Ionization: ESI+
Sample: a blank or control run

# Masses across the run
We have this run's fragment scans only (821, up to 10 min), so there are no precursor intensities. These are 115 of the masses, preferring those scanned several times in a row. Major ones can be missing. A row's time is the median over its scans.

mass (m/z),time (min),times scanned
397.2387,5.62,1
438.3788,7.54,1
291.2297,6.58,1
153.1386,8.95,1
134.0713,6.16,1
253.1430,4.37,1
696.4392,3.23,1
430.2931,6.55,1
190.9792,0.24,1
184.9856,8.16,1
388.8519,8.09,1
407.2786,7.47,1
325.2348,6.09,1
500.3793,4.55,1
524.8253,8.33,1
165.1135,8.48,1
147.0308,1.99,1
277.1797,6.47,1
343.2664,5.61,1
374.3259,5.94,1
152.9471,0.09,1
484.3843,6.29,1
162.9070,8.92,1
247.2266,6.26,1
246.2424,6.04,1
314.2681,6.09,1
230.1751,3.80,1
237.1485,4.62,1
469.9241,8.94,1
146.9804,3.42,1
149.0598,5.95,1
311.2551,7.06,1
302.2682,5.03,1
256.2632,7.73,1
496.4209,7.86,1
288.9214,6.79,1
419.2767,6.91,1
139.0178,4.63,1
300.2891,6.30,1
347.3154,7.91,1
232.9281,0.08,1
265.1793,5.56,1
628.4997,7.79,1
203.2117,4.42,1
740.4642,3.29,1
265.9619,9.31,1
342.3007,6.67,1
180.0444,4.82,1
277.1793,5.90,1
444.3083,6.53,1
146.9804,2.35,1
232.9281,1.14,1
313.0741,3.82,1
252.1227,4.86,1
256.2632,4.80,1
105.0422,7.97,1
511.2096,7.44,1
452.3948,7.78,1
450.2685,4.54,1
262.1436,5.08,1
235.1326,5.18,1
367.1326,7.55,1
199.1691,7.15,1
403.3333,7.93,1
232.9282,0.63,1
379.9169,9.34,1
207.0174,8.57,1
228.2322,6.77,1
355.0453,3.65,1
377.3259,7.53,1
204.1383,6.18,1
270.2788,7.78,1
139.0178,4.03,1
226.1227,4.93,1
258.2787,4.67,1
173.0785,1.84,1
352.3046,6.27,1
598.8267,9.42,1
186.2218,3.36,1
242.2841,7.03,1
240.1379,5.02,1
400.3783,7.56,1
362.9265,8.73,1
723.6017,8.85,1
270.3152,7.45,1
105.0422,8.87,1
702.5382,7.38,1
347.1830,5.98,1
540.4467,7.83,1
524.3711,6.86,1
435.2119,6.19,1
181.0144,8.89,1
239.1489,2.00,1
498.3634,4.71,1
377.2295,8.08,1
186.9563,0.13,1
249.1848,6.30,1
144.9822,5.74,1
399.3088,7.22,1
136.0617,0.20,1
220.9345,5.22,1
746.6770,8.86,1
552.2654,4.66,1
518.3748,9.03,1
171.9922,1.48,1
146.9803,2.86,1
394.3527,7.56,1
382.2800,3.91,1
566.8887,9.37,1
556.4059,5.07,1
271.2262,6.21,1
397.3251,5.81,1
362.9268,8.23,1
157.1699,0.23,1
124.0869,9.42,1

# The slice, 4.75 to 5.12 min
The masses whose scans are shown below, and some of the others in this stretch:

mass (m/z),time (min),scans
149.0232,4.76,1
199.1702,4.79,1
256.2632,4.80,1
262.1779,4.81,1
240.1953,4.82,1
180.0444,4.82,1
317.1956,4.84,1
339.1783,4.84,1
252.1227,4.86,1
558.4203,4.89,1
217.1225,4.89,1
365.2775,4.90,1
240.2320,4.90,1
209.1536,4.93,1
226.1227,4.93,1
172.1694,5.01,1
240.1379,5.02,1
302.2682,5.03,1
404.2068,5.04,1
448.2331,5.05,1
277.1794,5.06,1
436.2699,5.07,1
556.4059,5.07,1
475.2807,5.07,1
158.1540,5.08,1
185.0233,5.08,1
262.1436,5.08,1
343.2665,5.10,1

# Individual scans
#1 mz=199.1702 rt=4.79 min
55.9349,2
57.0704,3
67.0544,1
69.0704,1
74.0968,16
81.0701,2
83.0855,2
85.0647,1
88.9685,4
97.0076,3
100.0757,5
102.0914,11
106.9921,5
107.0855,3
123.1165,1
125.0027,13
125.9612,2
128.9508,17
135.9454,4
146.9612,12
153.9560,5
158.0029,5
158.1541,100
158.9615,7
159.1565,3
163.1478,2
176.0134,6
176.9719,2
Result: C12H23O2+; most likely C12H22O2 as [M+H]+. No structure assigned. Some main peaks are unassigned, so the spectrum may be mixed.

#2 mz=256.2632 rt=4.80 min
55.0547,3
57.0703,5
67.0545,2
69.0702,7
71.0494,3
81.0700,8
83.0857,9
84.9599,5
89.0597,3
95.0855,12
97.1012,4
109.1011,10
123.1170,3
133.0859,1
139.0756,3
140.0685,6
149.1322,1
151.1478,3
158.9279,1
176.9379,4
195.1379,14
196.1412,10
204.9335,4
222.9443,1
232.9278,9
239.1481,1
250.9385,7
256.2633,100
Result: Ion formula probably C16H34NO+. The call may need more than this one scan.

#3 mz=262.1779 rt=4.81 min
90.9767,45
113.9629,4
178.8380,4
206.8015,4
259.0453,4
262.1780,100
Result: Ion formula probably C16H24NO2+. A better scan would help confirm this.

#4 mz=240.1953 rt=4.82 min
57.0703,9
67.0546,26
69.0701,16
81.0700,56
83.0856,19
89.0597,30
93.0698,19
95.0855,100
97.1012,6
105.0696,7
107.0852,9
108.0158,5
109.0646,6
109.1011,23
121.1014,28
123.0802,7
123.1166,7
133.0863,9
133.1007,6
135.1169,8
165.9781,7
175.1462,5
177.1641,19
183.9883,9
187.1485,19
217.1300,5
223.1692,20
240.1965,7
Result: The ion is C14H26NO2+.
Peak assignments:
  m/z 57.0703 C4H9+
  m/z 67.0546 C5H7+
  m/z 69.0701 C5H9+
  m/z 81.0700 C6H9+
  m/z 83.0856 C6H11+
  m/z 93.0698 C7H9+
  m/z 95.0855 C7H11+
  m/z 97.1012 C7H13+
  m/z 105.0696 C8H9+
  m/z 107.0852 C8H11+
  m/z 109.0646 C7H9O+
  m/z 109.1011 C8H13+
  m/z 121.1014 C9H13+
  m/z 123.0802 C8H11O+
  m/z 123.1166 C9H15+
  m/z 135.1169 C10H15+
  m/z 177.1641 C13H21+ (CH5NO2 lost)
  m/z 187.1485 C14H19+ (2 H2O + NH3 lost)
  m/z 223.1692 C14H23O2+ (NH3 lost)
  m/z 240.1965 C14H26NO2+ precursor

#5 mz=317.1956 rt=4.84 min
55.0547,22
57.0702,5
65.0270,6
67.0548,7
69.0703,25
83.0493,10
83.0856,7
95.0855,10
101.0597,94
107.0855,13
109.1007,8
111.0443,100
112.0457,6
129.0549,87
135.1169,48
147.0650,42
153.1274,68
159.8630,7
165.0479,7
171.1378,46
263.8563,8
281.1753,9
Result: C16H29O6+; most likely C16H28O6 as [M+H]+. No structure assigned.
Peak assignments:
  m/z 55.0547 C4H7+
  m/z 57.0702 C4H9+
  m/z 67.0548 C5H7+
  m/z 69.0703 C5H9+
  m/z 83.0493 C5H7O+
  m/z 83.0856 C6H11+
  m/z 95.0855 C7H11+
  m/z 101.0597 C5H9O2+
  m/z 107.0855 C8H11+
  m/z 109.1007 C8H13+
  m/z 111.0443 C6H7O2+
  m/z 129.0549 C6H9O3+
  m/z 135.1169 C10H15+
  m/z 147.0650 C6H11O4+
  m/z 153.1274 C10H17O+
  m/z 171.1378 C10H19O2+
  m/z 281.1753 C16H25O4+ (2 H2O lost)

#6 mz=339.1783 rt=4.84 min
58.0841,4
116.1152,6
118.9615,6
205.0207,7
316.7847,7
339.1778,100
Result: Comes out with scan 5, and the two masses fit one molecule, C16H28O6, as [M+H]+ there and [M+Na]+ here. So this ion is probably C16H28NaO6+.

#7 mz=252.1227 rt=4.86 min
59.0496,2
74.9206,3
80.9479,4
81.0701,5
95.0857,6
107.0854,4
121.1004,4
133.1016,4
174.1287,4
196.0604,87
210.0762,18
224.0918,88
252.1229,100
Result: C13H18NO4+; most likely C13H17NO4 as [M+H]+. No structure assigned.
Peak assignments:
  m/z 81.0701 C6H9+
  m/z 95.0857 C7H11+
  m/z 107.0854 C8H11+
  m/z 121.1004 C9H13+
  m/z 133.1016 C10H13+
  m/z 174.1287 C12H16N+ (CH2O4 lost)
  m/z 196.0604 C9H10NO4+ (C4H8 lost)
  m/z 210.0762 C10H12NO4+ (C3H6 lost)
  m/z 224.0918 C11H14NO4+ (C2H4 lost)
  m/z 252.1229 C13H18NO4+ precursor
Possible structures for C13H17NO4 [M+H]+ (probability):
  0.53 CCOC(=O)c1cc(C(=O)OCC)c(C)nc1C
  0.08 diethyl 2-ethylpyridine-3,5-dicarboxylate, CCOC(=O)c1cnc(CC)c(C(=O)OCC)c1
  0.39 something else

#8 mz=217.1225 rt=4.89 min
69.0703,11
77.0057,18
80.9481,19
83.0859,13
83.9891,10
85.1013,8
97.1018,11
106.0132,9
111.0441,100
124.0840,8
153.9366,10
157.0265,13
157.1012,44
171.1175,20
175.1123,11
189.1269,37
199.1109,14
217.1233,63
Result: The ion is C14H17O2+.
Peak assignments:
  m/z 69.0703 C5H9+
  m/z 83.0859 C6H11+
  m/z 85.1013 C6H13+
  m/z 97.1018 C7H13+
  m/z 111.0441 C6H7O2+
  m/z 157.1012 C12H13+ (C2H4O2 lost)
  m/z 171.1175 C13H15+ (CH2O2 lost)
  m/z 175.1123 C12H15O+ (C2H2O lost)
  m/z 189.1269 C13H17O+ (CO lost)
  m/z 199.1109 C14H15O+ (H2O lost)
  m/z 217.1233 C14H17O2+ precursor

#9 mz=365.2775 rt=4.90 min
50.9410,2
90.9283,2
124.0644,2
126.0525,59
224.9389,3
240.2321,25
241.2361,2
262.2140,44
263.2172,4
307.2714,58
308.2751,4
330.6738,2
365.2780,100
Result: Lauramidopropyl betaine, CCCCCCCCCCCC(=O)NCCC[N+](C)(C)CC(=O)[O-] or a close isomer (C19H38N2O3, [M+Na]+). Class: Carboxylic acids and derivatives.
Peak assignments:
  m/z 126.0525 C4H9NNaO2+
  m/z 240.2321 C15H30NO+
  m/z 262.2140 C15H29NNaO+
  m/z 307.2714 C17H36N2NaO+ (C2H2O2 lost)
  m/z 365.2780 C19H38N2NaO3+ precursor

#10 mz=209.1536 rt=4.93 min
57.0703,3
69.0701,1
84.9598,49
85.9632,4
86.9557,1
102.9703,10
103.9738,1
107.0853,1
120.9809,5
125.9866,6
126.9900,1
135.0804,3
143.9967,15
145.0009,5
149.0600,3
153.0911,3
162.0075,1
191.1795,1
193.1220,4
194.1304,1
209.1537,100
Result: The ion is C13H21O2+. This ion alone may not settle the call.

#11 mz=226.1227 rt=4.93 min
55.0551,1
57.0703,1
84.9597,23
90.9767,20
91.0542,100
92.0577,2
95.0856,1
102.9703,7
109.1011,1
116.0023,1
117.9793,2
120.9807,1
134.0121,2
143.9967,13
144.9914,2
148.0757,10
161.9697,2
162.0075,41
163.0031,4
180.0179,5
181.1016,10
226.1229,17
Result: Ion formula probably C15H16NO+.
Peak assignments:
  m/z 91.0542 C7H7+
  m/z 148.0757 C9H10NO+ (C6H6 lost)
  m/z 181.1016 C14H13+ (CH3NO lost)
  m/z 226.1229 C15H16NO+ precursor

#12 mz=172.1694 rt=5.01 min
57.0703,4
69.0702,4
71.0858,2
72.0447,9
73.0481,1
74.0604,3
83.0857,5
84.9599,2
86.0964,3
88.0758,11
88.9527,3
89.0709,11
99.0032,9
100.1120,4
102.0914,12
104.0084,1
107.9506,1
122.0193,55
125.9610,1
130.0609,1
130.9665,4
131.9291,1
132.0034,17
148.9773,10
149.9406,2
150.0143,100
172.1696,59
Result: The ion is C10H22NO+. Some main peaks are unassigned, so the spectrum may be mixed.

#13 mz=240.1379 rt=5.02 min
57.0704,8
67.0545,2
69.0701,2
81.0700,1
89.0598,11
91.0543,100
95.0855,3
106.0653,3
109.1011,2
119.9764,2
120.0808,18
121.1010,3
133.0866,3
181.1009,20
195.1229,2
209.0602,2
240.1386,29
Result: Tentatively N,N-dibenzylacetamide, CC(=O)N(Cc1ccccc1)Cc1ccccc1 (C16H17NO, [M+H]+). Class: Benzene and substituted derivatives.
Peak assignments:
  m/z 57.0704 C4H9+
  m/z 91.0543 C7H7+
  m/z 120.0808 C8H10N+
  m/z 181.1009 C14H13+ (C2H5NO lost)
  m/z 240.1386 C16H18NO+ precursor
Possible structures for C16H17NO [M+H]+ (probability):
  0.58 N,N-dibenzylacetamide, CC(=O)N(Cc1ccccc1)Cc1ccccc1
  0.42 something else

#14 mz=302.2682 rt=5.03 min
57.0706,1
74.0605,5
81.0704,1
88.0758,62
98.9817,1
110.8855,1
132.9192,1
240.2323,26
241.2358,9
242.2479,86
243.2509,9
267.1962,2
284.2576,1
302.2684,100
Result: C17H36NO3+; most likely C17H35NO3 as [M+H]+. No structure assigned.
Peak assignments:
  m/z 74.0605 C3H8NO+
  m/z 88.0758 C4H10NO+
  m/z 240.2323 C15H30NO+ (C2H6O2 lost)
  m/z 242.2479 C15H32NO+ (C2H4O2 lost)
  m/z 302.2684 C17H36NO3+ precursor
Possible structures for C17H35NO3 [M+H]+ (probability):
  0.25 3-[dodecyl(2-hydroxyethyl)amino]propanoic acid, CCCCCCCCCCCCN(CCO)CCC(=O)O
  0.75 something else

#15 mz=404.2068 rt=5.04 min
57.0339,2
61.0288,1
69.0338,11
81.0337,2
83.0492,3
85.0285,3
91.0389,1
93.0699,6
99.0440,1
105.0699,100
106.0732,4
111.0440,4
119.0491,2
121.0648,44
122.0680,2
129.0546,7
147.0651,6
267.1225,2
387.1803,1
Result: C22H30NO6+; most likely C22H26O6 as [M+NH4]+. No structure assigned.
Peak assignments:
  m/z 69.0338 C4H5O+
  m/z 93.0699 C7H9+
  m/z 105.0699 C8H9+
  m/z 121.0648 C8H9O+
  m/z 129.0546 C6H9O3+
  m/z 147.0651 C6H11O4+
Possible structures for C22H26O6 [M+NH4]+ (probability):
  0.47 Cc1ccc(C2OC3COC(c4ccc(C)cc4)OC3C(C(O)CO)O2)cc1
  0.09 Cc1ccc(C2OCC(C(O)C(O)C3COC(c4ccc(C)cc4)O3)O2)cc1
  0.04 Cc1ccccc1C1OC2COC(c3ccccc3C)OC2C(C(O)CO)O1
  0.03 Cc1ccc(C2OCC(C3OC(c4ccc(C)cc4)OC3C(O)CO)O2)cc1
  0.37 something else

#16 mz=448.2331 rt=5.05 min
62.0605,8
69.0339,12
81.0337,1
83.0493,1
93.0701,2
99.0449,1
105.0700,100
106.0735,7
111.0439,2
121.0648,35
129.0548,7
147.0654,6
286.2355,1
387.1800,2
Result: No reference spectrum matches. Ranked ion formulas (unconfirmed): C24H34NO7+ 0.64. Under C24H34NO7+: fragments: 147.0654 C6H11O4+, 129.0548 C6H9O3+, 121.0648 C8H9O+, 105.0700 C8H9+, 69.0339 C4H5O+.

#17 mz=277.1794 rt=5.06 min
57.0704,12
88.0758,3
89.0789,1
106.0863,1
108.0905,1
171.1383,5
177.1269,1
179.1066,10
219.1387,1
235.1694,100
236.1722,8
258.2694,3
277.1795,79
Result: [M+H]+ of C17H24O3; a weak lead is (2,6-ditert-butyl-4-formylphenyl) acetate, CC(=O)Oc1c(C(C)(C)C)cc(C=O)cc1C(C)(C)C or something close to it.
Peak assignments:
  m/z 57.0704 C4H9+
  m/z 171.1383 C10H19O2+
  m/z 179.1066 C11H15O2+ (C6H10O lost)
  m/z 235.1694 C15H23O2+ (C2H2O lost)
  m/z 277.1795 C17H25O3+ precursor
Possible structures for C17H24O3 [M+H]+ (probability):
  0.21 (2,6-ditert-butyl-4-formylphenyl) acetate, CC(=O)Oc1c(C(C)(C)C)cc(C=O)cc1C(C)(C)C
  0.05 (2,4-ditert-butyl-6-formylphenyl) acetate, CC(=O)Oc1c(C=O)cc(C(C)(C)C)cc1C(C)(C)C
  0.03 (3,6-ditert-butyl-2-formylphenyl) acetate, CC(=O)Oc1c(C(C)(C)C)ccc(C(C)(C)C)c1C=O
  0.03 CC(=O)OC=C1C=C(C(C)(C)C)C(=O)C(C(C)(C)C)=C1
  0.68 something else

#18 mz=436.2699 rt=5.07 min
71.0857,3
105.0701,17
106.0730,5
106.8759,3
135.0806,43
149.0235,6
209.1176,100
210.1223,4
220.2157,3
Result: C24H38NO6+; most likely C24H34O6 as [M+NH4]+. No structure assigned. Class: Benzene and substituted derivatives.
Peak assignments:
  m/z 105.0701 C8H9+
  m/z 135.0806 C9H11O+
  m/z 149.0235 C8H5O3+
  m/z 209.1176 C12H17O3+
Possible structures for C24H34O6 [M+NH4]+ (probability):
  0.45 CC(C)OCC(O)COc1ccc(C(C)(C)c2ccc(OCC(O)CO)cc2)cc1
  0.55 something else

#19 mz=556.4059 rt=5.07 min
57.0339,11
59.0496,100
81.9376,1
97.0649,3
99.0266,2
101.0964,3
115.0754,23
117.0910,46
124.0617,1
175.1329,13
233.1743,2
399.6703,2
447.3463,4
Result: C27H58NO10+; most likely C27H54O10 as [M+NH4]+. No structure assigned. Class: Organooxygen compounds.
Peak assignments:
  m/z 57.0339 C3H5O+
  m/z 59.0496 C3H7O+
  m/z 115.0754 C6H11O2+
  m/z 117.0910 C6H13O2+
  m/z 175.1329 C9H19O3+
Possible structures for C27H54O10 [M+NH4]+ (probability):
  0.11 CC(O)COC(C)COC(C)COC(C)COC(C)COC(C)COC(C)COC(C)COCC1CO1 (in silico)
  0.03 CC(CO)OCC(C)OCC(C)OCC(C)OCC(C)OCC(C)OCC(C)OCC(C)OCC1CO1 (in silico)
  0.86 something else

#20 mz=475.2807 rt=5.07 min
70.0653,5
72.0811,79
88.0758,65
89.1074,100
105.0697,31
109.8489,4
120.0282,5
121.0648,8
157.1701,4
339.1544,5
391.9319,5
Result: Ion formula probably C23H43N2O6S+. A better scan would help confirm this.
Peak assignments:
  m/z 70.0653 C4H8N+
  m/z 72.0811 C4H10N+
  m/z 88.0758 C4H10NO+
  m/z 89.1074 C4H13N2+
  m/z 105.0697 C8H9+
  m/z 120.0282 C3H6NO4+
  m/z 121.0648 C8H9O+
  m/z 157.1701 C9H21N2+

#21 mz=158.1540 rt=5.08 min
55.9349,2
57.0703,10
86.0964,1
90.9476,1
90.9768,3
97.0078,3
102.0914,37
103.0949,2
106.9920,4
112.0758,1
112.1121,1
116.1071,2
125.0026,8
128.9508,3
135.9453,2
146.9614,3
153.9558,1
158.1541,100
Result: C9H20NO+; most likely C9H19NO as [M+H]+. No structure assigned.
Peak assignments:
  m/z 57.0703 C4H9+
  m/z 102.0914 C5H12NO+ (C4H8 lost)
  m/z 116.1071 C6H14NO+ (C3H6 lost)
  m/z 158.1541 C9H20NO+ precursor
Possible structures for C9H19NO [M+H]+ (probability):
  0.06 3-methyl-N-(2-methylpropyl)butanamide, CC(C)CNC(=O)CC(C)C
  0.06 N-(2-methylpropyl)pentanamide, CCCCC(=O)NCC(C)C
  0.05 N,N-dibutylformamide, CCCCN(C=O)CCCC
  0.83 something else

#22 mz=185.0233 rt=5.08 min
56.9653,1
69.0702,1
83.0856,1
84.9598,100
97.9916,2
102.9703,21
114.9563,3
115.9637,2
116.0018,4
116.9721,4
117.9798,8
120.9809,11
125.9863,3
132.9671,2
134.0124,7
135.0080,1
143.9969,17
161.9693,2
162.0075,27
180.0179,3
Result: Likely calcium adduct ion: CaC5H9N2O3+.

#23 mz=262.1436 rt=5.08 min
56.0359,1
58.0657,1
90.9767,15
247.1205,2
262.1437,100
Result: The ion is C15H20NO3+. A better scan would help confirm this.

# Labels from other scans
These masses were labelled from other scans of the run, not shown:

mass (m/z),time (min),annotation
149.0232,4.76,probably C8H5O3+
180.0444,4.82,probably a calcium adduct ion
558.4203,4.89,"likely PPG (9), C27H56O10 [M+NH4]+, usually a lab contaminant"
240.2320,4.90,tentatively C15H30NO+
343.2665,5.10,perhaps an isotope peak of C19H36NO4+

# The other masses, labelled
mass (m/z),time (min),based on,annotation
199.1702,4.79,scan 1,probably C12H22O2 [M+H]+ (the spectrum may be mixed)
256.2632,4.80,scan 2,tentatively C16H34NO+
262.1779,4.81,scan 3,tentatively C16H24NO2+
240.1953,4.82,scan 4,C14H26NO2+
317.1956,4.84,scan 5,probably C16H28O6 [M+H]+
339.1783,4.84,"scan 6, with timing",probably [M+Na]+ of the molecule that gives 317.1956 (C16H28O6)
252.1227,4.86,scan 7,probably C13H17NO4 [M+H]+
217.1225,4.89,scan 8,C14H17O2+
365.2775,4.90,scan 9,"Lauramidopropyl betaine or an isomer, C19H38N2O3 [M+Na]+, usually a lab contaminant"
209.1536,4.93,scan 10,probably C13H21O2+
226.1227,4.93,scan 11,tentatively C15H16NO+
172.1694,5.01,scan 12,probably C10H22NO+ (the spectrum may be mixed)
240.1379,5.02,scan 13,"tentatively N,N-dibenzylacetamide, C16H17NO [M+H]+"
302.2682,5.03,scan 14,probably C17H35NO3 [M+H]+
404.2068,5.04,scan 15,probably C22H26O6 [M+NH4]+
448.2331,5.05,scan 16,not assigned
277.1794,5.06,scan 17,"tentatively (2,6-ditert-butyl-4-formylphenyl) acetate or an isomer, C17H24O3 [M+H]+, usually a lab contaminant"
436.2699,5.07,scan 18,probably C24H34O6 [M+NH4]+
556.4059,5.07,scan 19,probably C27H54O10 [M+NH4]+
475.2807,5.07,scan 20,tentatively C23H43N2O6S+
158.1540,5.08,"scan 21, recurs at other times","probably C9H19NO [M+H]+ (perhaps background, or a peak's tail)"
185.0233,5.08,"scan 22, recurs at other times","probably a calcium adduct ion (perhaps background, or a peak's tail)"
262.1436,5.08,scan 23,probably C15H20NO3+

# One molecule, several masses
- At 4.84 min, 2 masses probably come from one molecule, C16H28O6: 317.1956 [M+H]+ and 339.1783 [M+Na]+.